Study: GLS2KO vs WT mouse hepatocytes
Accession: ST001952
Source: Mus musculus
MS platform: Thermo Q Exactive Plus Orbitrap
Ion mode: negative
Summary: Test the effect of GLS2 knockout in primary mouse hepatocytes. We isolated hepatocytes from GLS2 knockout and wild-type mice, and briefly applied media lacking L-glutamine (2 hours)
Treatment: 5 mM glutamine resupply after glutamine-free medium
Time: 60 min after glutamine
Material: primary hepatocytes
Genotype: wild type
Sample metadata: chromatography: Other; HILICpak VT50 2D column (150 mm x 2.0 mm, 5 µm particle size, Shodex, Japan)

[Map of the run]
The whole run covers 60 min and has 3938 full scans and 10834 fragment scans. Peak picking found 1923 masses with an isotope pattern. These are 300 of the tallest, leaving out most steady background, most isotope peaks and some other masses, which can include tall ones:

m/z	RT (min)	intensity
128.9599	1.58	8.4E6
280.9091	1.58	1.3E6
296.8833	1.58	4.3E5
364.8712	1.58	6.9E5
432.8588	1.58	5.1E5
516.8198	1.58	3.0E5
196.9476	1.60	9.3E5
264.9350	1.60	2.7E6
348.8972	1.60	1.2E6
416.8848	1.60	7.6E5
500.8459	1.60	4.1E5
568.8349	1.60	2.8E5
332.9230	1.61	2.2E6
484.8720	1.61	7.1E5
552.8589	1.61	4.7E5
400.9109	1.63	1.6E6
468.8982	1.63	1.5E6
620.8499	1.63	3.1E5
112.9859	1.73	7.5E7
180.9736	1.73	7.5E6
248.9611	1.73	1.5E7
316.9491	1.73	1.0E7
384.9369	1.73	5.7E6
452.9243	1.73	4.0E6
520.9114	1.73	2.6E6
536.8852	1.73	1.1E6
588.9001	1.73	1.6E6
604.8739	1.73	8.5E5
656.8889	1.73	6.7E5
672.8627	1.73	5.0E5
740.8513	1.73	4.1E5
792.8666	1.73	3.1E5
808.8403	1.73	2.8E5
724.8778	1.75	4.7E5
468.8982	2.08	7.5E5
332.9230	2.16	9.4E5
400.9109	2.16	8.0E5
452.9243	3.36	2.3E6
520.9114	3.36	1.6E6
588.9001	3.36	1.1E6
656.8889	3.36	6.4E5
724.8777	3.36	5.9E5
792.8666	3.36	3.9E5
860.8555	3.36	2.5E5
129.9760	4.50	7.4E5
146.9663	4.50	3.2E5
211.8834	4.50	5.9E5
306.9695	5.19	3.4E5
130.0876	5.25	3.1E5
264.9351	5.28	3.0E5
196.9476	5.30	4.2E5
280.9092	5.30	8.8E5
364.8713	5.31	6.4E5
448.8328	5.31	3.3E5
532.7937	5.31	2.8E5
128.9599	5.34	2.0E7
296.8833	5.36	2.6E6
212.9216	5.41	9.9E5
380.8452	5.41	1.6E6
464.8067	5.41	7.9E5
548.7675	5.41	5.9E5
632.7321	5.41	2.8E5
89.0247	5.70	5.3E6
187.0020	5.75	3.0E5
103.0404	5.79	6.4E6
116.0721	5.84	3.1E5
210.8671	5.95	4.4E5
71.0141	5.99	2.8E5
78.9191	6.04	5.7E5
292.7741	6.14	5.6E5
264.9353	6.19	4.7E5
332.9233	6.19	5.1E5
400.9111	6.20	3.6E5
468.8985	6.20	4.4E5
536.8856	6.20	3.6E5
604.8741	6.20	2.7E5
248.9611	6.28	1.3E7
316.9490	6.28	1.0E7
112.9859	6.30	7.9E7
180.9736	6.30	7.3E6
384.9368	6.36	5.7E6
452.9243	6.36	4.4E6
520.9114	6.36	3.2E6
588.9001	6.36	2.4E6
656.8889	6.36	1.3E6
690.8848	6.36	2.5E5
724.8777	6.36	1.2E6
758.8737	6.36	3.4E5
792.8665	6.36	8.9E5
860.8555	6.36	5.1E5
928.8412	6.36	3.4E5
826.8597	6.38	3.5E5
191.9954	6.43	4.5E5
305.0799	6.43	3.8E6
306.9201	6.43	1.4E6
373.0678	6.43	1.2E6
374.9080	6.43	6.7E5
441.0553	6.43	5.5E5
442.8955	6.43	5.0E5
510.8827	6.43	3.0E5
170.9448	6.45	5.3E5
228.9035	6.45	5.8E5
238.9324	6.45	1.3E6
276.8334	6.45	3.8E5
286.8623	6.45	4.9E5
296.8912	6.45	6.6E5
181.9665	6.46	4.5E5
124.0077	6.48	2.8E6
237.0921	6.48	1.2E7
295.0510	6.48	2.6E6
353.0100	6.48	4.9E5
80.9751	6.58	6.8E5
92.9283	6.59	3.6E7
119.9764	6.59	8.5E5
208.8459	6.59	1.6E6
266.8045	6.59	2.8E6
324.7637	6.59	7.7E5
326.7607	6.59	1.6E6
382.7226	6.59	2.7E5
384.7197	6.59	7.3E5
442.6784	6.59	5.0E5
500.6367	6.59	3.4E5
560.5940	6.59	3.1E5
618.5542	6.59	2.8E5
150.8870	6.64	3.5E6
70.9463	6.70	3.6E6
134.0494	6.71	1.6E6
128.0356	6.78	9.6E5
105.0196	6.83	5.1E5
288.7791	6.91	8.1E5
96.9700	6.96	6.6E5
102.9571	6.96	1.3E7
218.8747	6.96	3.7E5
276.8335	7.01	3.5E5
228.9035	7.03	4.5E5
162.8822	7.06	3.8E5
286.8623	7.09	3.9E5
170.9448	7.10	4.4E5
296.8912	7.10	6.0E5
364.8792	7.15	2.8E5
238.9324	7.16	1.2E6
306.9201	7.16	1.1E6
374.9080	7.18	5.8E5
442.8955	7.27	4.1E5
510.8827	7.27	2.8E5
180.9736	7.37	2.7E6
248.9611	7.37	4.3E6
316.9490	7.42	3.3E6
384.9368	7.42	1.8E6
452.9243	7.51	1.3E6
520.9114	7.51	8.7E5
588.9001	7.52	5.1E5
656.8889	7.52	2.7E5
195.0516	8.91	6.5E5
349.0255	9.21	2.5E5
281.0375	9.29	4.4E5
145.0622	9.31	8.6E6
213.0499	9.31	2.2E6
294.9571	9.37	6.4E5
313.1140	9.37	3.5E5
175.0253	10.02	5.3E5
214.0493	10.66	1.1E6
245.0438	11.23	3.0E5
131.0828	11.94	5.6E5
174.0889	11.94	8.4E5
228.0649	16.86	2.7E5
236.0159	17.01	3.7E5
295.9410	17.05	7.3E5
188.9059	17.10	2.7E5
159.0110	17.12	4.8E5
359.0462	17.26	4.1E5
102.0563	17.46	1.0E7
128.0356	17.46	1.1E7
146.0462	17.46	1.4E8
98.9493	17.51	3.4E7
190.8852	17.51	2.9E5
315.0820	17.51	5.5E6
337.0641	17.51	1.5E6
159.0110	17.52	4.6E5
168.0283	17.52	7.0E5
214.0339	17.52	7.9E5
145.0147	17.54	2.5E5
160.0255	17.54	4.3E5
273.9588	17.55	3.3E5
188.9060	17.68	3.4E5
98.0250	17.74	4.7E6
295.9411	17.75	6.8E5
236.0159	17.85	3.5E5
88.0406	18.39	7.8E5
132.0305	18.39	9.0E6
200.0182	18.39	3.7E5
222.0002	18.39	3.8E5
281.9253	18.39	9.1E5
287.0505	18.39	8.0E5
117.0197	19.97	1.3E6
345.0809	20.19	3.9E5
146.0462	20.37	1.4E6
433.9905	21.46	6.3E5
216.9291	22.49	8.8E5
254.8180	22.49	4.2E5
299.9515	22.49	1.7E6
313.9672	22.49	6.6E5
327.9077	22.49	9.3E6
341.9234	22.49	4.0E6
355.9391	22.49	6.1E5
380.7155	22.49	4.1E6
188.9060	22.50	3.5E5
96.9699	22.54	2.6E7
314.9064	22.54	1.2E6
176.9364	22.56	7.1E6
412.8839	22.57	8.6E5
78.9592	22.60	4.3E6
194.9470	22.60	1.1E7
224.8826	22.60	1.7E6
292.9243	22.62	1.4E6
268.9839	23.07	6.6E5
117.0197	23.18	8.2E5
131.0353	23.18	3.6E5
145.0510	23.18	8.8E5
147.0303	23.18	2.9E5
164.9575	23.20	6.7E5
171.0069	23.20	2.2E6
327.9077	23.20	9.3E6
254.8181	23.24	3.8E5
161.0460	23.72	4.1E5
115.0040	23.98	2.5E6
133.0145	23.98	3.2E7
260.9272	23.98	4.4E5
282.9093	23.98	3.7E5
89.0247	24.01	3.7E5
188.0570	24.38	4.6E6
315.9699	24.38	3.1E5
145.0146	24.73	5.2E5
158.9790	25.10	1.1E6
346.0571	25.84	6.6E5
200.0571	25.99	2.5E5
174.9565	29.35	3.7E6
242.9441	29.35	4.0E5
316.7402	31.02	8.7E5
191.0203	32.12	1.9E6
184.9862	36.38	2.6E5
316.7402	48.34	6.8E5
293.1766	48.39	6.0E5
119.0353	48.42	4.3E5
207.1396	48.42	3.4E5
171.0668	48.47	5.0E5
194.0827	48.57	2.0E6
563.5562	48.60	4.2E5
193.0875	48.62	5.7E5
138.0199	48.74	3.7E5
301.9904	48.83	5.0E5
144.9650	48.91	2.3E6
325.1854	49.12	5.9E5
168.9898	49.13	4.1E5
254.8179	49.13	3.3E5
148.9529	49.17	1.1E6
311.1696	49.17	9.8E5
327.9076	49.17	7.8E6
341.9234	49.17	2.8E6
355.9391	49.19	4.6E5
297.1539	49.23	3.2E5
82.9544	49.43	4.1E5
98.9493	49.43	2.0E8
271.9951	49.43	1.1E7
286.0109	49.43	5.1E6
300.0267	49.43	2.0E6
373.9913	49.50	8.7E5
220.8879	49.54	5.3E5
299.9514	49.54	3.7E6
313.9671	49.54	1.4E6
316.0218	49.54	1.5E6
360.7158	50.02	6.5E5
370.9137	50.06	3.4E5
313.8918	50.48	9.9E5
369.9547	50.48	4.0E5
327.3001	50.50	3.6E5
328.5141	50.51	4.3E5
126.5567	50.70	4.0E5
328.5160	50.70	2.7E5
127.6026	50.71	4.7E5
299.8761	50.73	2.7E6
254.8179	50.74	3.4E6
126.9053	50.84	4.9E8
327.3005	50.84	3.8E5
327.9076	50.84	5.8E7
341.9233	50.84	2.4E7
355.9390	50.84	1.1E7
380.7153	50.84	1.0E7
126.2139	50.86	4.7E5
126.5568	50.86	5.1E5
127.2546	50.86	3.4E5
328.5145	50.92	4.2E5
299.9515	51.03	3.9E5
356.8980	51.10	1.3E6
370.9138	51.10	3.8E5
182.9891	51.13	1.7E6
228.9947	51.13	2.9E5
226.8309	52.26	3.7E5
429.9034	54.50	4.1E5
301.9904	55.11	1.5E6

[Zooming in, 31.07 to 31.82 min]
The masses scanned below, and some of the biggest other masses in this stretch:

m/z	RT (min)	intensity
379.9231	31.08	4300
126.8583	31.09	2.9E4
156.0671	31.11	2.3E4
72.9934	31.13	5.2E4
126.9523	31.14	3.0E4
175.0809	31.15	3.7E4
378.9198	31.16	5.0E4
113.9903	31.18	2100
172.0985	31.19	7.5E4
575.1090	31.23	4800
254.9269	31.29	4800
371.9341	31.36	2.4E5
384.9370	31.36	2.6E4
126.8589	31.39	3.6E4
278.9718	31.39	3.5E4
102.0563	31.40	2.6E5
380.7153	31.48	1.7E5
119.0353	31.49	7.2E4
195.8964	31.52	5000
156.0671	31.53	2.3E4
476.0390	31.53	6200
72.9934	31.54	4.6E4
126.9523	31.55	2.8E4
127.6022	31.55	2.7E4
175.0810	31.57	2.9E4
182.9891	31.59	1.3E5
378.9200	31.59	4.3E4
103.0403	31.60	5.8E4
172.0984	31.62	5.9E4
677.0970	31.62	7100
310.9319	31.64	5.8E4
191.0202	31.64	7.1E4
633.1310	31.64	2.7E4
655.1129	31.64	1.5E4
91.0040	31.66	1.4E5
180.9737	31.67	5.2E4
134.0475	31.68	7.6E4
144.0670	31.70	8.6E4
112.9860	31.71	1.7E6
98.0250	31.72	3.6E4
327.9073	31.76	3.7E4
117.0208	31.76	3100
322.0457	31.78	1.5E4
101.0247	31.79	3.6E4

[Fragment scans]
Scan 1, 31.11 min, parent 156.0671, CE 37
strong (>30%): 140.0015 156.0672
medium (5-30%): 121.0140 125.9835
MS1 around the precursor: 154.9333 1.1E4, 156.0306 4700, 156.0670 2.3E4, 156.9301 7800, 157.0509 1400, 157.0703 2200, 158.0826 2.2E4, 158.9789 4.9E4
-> Ion formula probably C7H10NO3-.

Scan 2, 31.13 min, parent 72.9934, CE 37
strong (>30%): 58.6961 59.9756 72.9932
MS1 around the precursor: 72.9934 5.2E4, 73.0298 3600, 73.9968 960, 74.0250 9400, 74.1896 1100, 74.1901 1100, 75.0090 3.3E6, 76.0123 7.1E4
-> Composition C2HO3-; not identified further. May be an in-source fragment.

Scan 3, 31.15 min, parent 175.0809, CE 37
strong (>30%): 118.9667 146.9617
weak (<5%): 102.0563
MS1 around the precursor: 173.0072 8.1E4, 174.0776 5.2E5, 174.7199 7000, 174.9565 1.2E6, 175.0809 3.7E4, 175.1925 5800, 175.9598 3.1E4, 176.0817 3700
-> Composition C7H12NO4-; not identified further. The selected precursor is its M+1 isotope peak. The spectrum may be mixed.

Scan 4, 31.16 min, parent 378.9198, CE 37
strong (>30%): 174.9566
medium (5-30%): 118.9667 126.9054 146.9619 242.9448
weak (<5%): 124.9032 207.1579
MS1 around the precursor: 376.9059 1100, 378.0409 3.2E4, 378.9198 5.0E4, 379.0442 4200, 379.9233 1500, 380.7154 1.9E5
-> Likely inorganic or metal-containing ion. (p = 0.80)

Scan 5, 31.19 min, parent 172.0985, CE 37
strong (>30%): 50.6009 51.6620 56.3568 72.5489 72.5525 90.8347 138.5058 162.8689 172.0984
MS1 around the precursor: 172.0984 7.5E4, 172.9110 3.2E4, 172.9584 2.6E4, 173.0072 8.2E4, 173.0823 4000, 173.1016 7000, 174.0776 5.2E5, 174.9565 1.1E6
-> Composition C8H14NO3-; not identified further. This scan alone may not settle the call. Some main peaks are unassigned, so the spectrum may be mixed.

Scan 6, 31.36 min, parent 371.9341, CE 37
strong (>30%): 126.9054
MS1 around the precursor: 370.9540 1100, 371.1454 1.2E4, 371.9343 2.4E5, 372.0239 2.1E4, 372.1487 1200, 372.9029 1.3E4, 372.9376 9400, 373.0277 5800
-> Likely inorganic or metal-containing ion. (p = 0.65)

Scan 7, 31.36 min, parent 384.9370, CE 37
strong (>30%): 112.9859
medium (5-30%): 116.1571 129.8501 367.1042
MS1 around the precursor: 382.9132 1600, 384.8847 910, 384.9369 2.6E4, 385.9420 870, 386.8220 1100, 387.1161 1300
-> Likely inorganic or metal-containing ion. (p = 0.65)

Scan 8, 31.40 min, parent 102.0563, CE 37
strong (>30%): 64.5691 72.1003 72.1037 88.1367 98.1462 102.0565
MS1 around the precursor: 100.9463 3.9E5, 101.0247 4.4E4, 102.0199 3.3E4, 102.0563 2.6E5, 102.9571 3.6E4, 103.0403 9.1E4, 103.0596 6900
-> Ion formula probably C4H8NO2-. Some main peaks are unassigned, so the spectrum may be mixed.

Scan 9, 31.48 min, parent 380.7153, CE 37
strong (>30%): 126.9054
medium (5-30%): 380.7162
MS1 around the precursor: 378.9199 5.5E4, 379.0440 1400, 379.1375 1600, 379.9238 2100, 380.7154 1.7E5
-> Likely inorganic or metal-containing ion. (p = 0.65)

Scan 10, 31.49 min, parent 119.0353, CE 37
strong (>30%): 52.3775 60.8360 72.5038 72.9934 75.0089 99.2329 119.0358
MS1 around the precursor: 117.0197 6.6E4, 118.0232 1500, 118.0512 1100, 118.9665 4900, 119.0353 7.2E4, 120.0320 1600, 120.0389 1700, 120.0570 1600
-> Composition C4H7O4-; not identified further.

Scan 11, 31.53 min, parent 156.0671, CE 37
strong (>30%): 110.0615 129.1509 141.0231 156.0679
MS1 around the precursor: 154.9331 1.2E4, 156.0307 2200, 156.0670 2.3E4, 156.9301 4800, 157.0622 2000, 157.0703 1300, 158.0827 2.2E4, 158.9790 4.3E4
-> Composition C7H10NO3-; not identified further.

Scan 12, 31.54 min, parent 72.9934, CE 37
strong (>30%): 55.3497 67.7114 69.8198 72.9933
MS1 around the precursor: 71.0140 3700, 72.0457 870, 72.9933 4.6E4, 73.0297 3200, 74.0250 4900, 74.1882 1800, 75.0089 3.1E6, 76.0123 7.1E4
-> Composition C2HO3-; not identified further. This scan alone may not settle the call. Some main peaks are unassigned, so the spectrum may be mixed.

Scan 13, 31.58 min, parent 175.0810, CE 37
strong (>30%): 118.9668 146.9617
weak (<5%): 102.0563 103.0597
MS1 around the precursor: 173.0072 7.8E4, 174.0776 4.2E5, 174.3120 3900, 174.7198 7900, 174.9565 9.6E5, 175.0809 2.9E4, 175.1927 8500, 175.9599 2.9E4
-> Composition C7H12NO4-; not identified further. The selected precursor is its M+1 isotope peak. The spectrum may be mixed.

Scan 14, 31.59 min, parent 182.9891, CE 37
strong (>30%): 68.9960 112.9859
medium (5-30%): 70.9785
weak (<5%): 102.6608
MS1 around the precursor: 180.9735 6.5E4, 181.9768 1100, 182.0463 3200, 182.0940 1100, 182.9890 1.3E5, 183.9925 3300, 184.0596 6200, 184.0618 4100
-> Composition C3HF6O2-; not identified further. (p = 0.99).
Peak formulas, by exact mass: 68.9960 CF3-; 112.9859 C2F3O2- loss of CHF3

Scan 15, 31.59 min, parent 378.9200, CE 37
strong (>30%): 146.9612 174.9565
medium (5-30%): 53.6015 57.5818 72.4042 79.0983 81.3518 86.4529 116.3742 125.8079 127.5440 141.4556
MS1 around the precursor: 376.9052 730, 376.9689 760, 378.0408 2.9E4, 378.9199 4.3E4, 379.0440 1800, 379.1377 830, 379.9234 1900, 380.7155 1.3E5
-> Likely inorganic or metal-containing ion. This scan alone may not settle the call. (p = 0.78)

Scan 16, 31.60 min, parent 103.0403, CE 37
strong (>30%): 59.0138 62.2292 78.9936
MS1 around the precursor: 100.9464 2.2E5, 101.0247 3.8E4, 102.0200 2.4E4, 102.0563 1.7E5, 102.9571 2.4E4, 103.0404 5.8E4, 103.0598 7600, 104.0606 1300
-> Composition C4H7O3-; not identified further. This scan alone may not settle the call. (p = 0.98).
Peak formulas, by exact mass: 59.0138 C2H3O2- loss of C2H4O

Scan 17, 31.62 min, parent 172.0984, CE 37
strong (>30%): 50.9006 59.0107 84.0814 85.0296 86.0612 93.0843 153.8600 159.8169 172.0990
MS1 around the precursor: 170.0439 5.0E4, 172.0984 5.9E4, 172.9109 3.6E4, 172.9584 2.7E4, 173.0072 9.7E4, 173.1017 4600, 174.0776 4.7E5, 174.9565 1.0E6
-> Likely formula C8H15NO3 ([M-H]-, ion C8H14NO3-).

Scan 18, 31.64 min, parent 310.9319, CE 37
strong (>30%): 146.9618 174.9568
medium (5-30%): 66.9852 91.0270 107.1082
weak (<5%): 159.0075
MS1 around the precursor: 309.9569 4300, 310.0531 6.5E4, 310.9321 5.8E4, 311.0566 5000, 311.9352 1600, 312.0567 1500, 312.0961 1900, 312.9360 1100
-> Likely inorganic or metal-containing ion. (p = 0.65)

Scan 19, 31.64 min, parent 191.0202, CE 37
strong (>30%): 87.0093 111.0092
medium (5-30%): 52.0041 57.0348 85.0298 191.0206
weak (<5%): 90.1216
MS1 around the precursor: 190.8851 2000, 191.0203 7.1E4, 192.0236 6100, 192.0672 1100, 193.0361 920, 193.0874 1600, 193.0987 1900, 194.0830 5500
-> [M-H]- of C6H8O7; probably Citric acid, O=C(O)CC(O)(CC(=O)O)C(=O)O or a near isomer. (p = 0.83). Class: Carboxylic acids and derivatives.
Peak formulas, by exact mass: 57.0348 C3H5O-; 85.0298 C4H5O2-; 87.0093 C3H3O3-; 111.0092 C5H3O3- loss of CH4O4; 191.0206 C6H7O7- precursor
Possible structures for C6H8O7 [M-H]- (probability): Citric acid, O=C(O)CC(O)(CC(=O)O)C(=O)O: 0.47; other: 0.53

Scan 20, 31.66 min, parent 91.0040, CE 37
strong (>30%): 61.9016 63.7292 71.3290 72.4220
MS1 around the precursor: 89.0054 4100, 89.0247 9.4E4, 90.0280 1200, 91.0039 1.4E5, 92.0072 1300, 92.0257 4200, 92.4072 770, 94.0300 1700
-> Ion formula probably C2H3O4-. This ion alone may not settle the call. Some main peaks are unassigned, so the spectrum may be mixed.

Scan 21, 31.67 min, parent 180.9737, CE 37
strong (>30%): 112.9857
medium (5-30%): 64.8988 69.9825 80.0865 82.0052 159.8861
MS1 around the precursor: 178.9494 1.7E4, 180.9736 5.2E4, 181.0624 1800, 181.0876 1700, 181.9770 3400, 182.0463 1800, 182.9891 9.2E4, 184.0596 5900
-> Likely formula C2HF3O2 ([M-H+HCOONa]-, ion C3HF3NaO4-). This ion alone may not settle the call. (p = 0.84).
Peak formulas, by exact mass: 112.9857 C2F3O2- loss of CHNaO2

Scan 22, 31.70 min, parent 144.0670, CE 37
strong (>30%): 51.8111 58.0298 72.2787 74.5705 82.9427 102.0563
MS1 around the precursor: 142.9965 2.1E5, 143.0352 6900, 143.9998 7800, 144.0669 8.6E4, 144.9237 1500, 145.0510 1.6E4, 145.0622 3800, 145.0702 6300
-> Likely formula C6H11NO3 ([M-H]-, ion C6H10NO3-). Some main peaks are unassigned, so the spectrum may be mixed.

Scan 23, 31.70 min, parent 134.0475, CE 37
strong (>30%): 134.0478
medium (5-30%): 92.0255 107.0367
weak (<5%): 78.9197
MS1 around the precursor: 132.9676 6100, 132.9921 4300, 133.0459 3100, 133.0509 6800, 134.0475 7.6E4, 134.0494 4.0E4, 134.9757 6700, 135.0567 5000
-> Tentatively Adenine, Nc1nc[nH]c2ncnc1-2 (C5H5N5, [M-H]-). (p = 0.60).
Peak formulas, by exact mass: 92.0255 C4H2N3- loss of CH2N2; 107.0367 C4H3N4- loss of HCN; 134.0478 C5H4N5- precursor
Possible structures for C5H5N5 [M-H]- (probability): Adenine, Nc1nc[nH]c2ncnc1-2: 0.60; 1H-Pyrazolo[3,4-d]pyrimidin-4-amine, Nc1ncnc2[nH]ncc12: 0.13; 4-amino-1H-imidazole-5-carboximidoyl isocyanide, [C-]#[N+]C(=N)c1[nH]cnc1N: 0.03; other: 0.24

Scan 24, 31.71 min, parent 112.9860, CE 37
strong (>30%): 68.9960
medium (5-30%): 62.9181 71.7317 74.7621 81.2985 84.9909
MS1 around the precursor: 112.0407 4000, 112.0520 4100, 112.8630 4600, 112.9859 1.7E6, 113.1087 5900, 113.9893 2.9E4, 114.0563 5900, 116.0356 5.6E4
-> Likely formula C2HF3O2 ([M-H]-, ion C2F3O2-). (p = 0.99). Class: Carboxylic acids and derivatives.
Peak formulas, by exact mass: 68.9960 CF3- loss of CO2; 84.9909 CF3O- loss of CO
Possible structures for C2HF3O2 [M-H]- (probability): Trifluoroacetic acid, O=C(O)C(F)(F)F: 0.48; 2,2-difluoro-2-hydroxyacetyl fluoride, O=C(F)C(O)(F)F: 0.17; fluoro 2,2-difluoroacetate, O=C(OF)C(F)F: 0.03; other: 0.32

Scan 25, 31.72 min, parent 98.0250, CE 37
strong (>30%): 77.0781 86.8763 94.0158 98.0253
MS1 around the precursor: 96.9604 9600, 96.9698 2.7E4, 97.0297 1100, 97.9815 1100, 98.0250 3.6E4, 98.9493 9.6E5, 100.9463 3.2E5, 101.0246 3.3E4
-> Ion formula probably C4H4NO2-. Some main peaks are unassigned, so the spectrum may be mixed.

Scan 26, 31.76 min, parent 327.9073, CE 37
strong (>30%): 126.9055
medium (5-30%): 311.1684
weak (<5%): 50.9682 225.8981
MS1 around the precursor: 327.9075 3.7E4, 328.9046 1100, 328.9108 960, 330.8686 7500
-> Likely inorganic or metal-containing ion. (p = 0.65)

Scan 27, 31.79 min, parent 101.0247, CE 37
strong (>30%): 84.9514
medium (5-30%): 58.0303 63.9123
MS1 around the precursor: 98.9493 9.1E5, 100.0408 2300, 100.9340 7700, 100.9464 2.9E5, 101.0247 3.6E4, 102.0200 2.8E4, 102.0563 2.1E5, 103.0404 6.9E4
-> Composition C4H5O3-; not identified further. The spectrum may be mixed.

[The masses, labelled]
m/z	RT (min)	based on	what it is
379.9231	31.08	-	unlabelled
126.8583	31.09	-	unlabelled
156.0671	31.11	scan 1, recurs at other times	tentatively C7H10NO3- (perhaps background, or a peak's tail)
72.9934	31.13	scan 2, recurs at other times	probably C2HO3- (perhaps background, or a peak's tail)
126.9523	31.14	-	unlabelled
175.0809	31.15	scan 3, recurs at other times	perhaps an isotope peak of C7H12NO4- (perhaps background, or a peak's tail)
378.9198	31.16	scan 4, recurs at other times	probably an inorganic or metal-containing ion (perhaps background, or a peak's tail)
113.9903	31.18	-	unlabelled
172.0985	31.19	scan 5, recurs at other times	probably C8H14NO3- (the spectrum may be mixed) (perhaps background, or a peak's tail)
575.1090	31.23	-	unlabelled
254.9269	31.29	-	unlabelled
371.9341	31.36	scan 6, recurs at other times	probably an inorganic or metal-containing ion (perhaps background, or a peak's tail)
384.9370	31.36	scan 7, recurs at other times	probably an inorganic or metal-containing ion (perhaps background, or a peak's tail)
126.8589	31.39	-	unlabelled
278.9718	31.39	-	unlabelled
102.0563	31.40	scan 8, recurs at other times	tentatively C4H8NO2- (the spectrum may be mixed) (perhaps background, or a peak's tail)
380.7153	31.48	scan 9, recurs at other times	probably an inorganic or metal-containing ion (perhaps background, or a peak's tail)
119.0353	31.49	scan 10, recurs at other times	probably C4H7O4- (perhaps background, or a peak's tail)
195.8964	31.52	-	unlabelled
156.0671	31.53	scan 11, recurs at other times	probably C7H10NO3- (perhaps background, or a peak's tail)
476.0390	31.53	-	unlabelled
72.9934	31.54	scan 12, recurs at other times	probably C2HO3- (the spectrum may be mixed) (perhaps background, or a peak's tail)
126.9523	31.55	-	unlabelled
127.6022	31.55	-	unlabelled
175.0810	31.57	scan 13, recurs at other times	perhaps an isotope peak of C7H12NO4- (perhaps background, or a peak's tail)
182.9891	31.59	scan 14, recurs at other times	C3HF6O2- (perhaps background, or a peak's tail)
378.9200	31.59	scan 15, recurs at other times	probably an inorganic or metal-containing ion (perhaps background, or a peak's tail)
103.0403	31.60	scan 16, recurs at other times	probably C4H7O3- (perhaps background, or a peak's tail)
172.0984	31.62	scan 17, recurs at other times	probably C8H15NO3 [M-H]- (perhaps background, or a peak's tail)
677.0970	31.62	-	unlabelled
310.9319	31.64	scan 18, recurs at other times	probably an inorganic or metal-containing ion (perhaps background, or a peak's tail)
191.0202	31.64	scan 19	likely Citric acid or an isomer, C6H8O7 [M-H]-
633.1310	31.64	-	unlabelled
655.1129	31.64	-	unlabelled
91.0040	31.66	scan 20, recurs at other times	tentatively C2H3O4- (the spectrum may be mixed) (perhaps background, or a peak's tail)
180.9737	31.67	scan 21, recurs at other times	probably C2HF3O2 [M-H+HCOONa]- (perhaps background, or a peak's tail)
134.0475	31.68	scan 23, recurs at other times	tentatively Adenine, C5H5N5 [M-H]- (perhaps background, or a peak's tail)
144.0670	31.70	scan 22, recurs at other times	probably C6H11NO3 [M-H]- (the spectrum may be mixed) (perhaps background, or a peak's tail)
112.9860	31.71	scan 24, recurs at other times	probably C2HF3O2 [M-H]- (perhaps background, or a peak's tail)
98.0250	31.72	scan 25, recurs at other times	tentatively C4H4NO2- (the spectrum may be mixed) (perhaps background, or a peak's tail)
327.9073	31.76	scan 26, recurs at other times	probably an inorganic or metal-containing ion (perhaps background, or a peak's tail)
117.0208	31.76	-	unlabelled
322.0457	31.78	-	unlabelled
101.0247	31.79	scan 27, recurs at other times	probably C4H5O3- (the spectrum may be mixed) (perhaps background, or a peak's tail)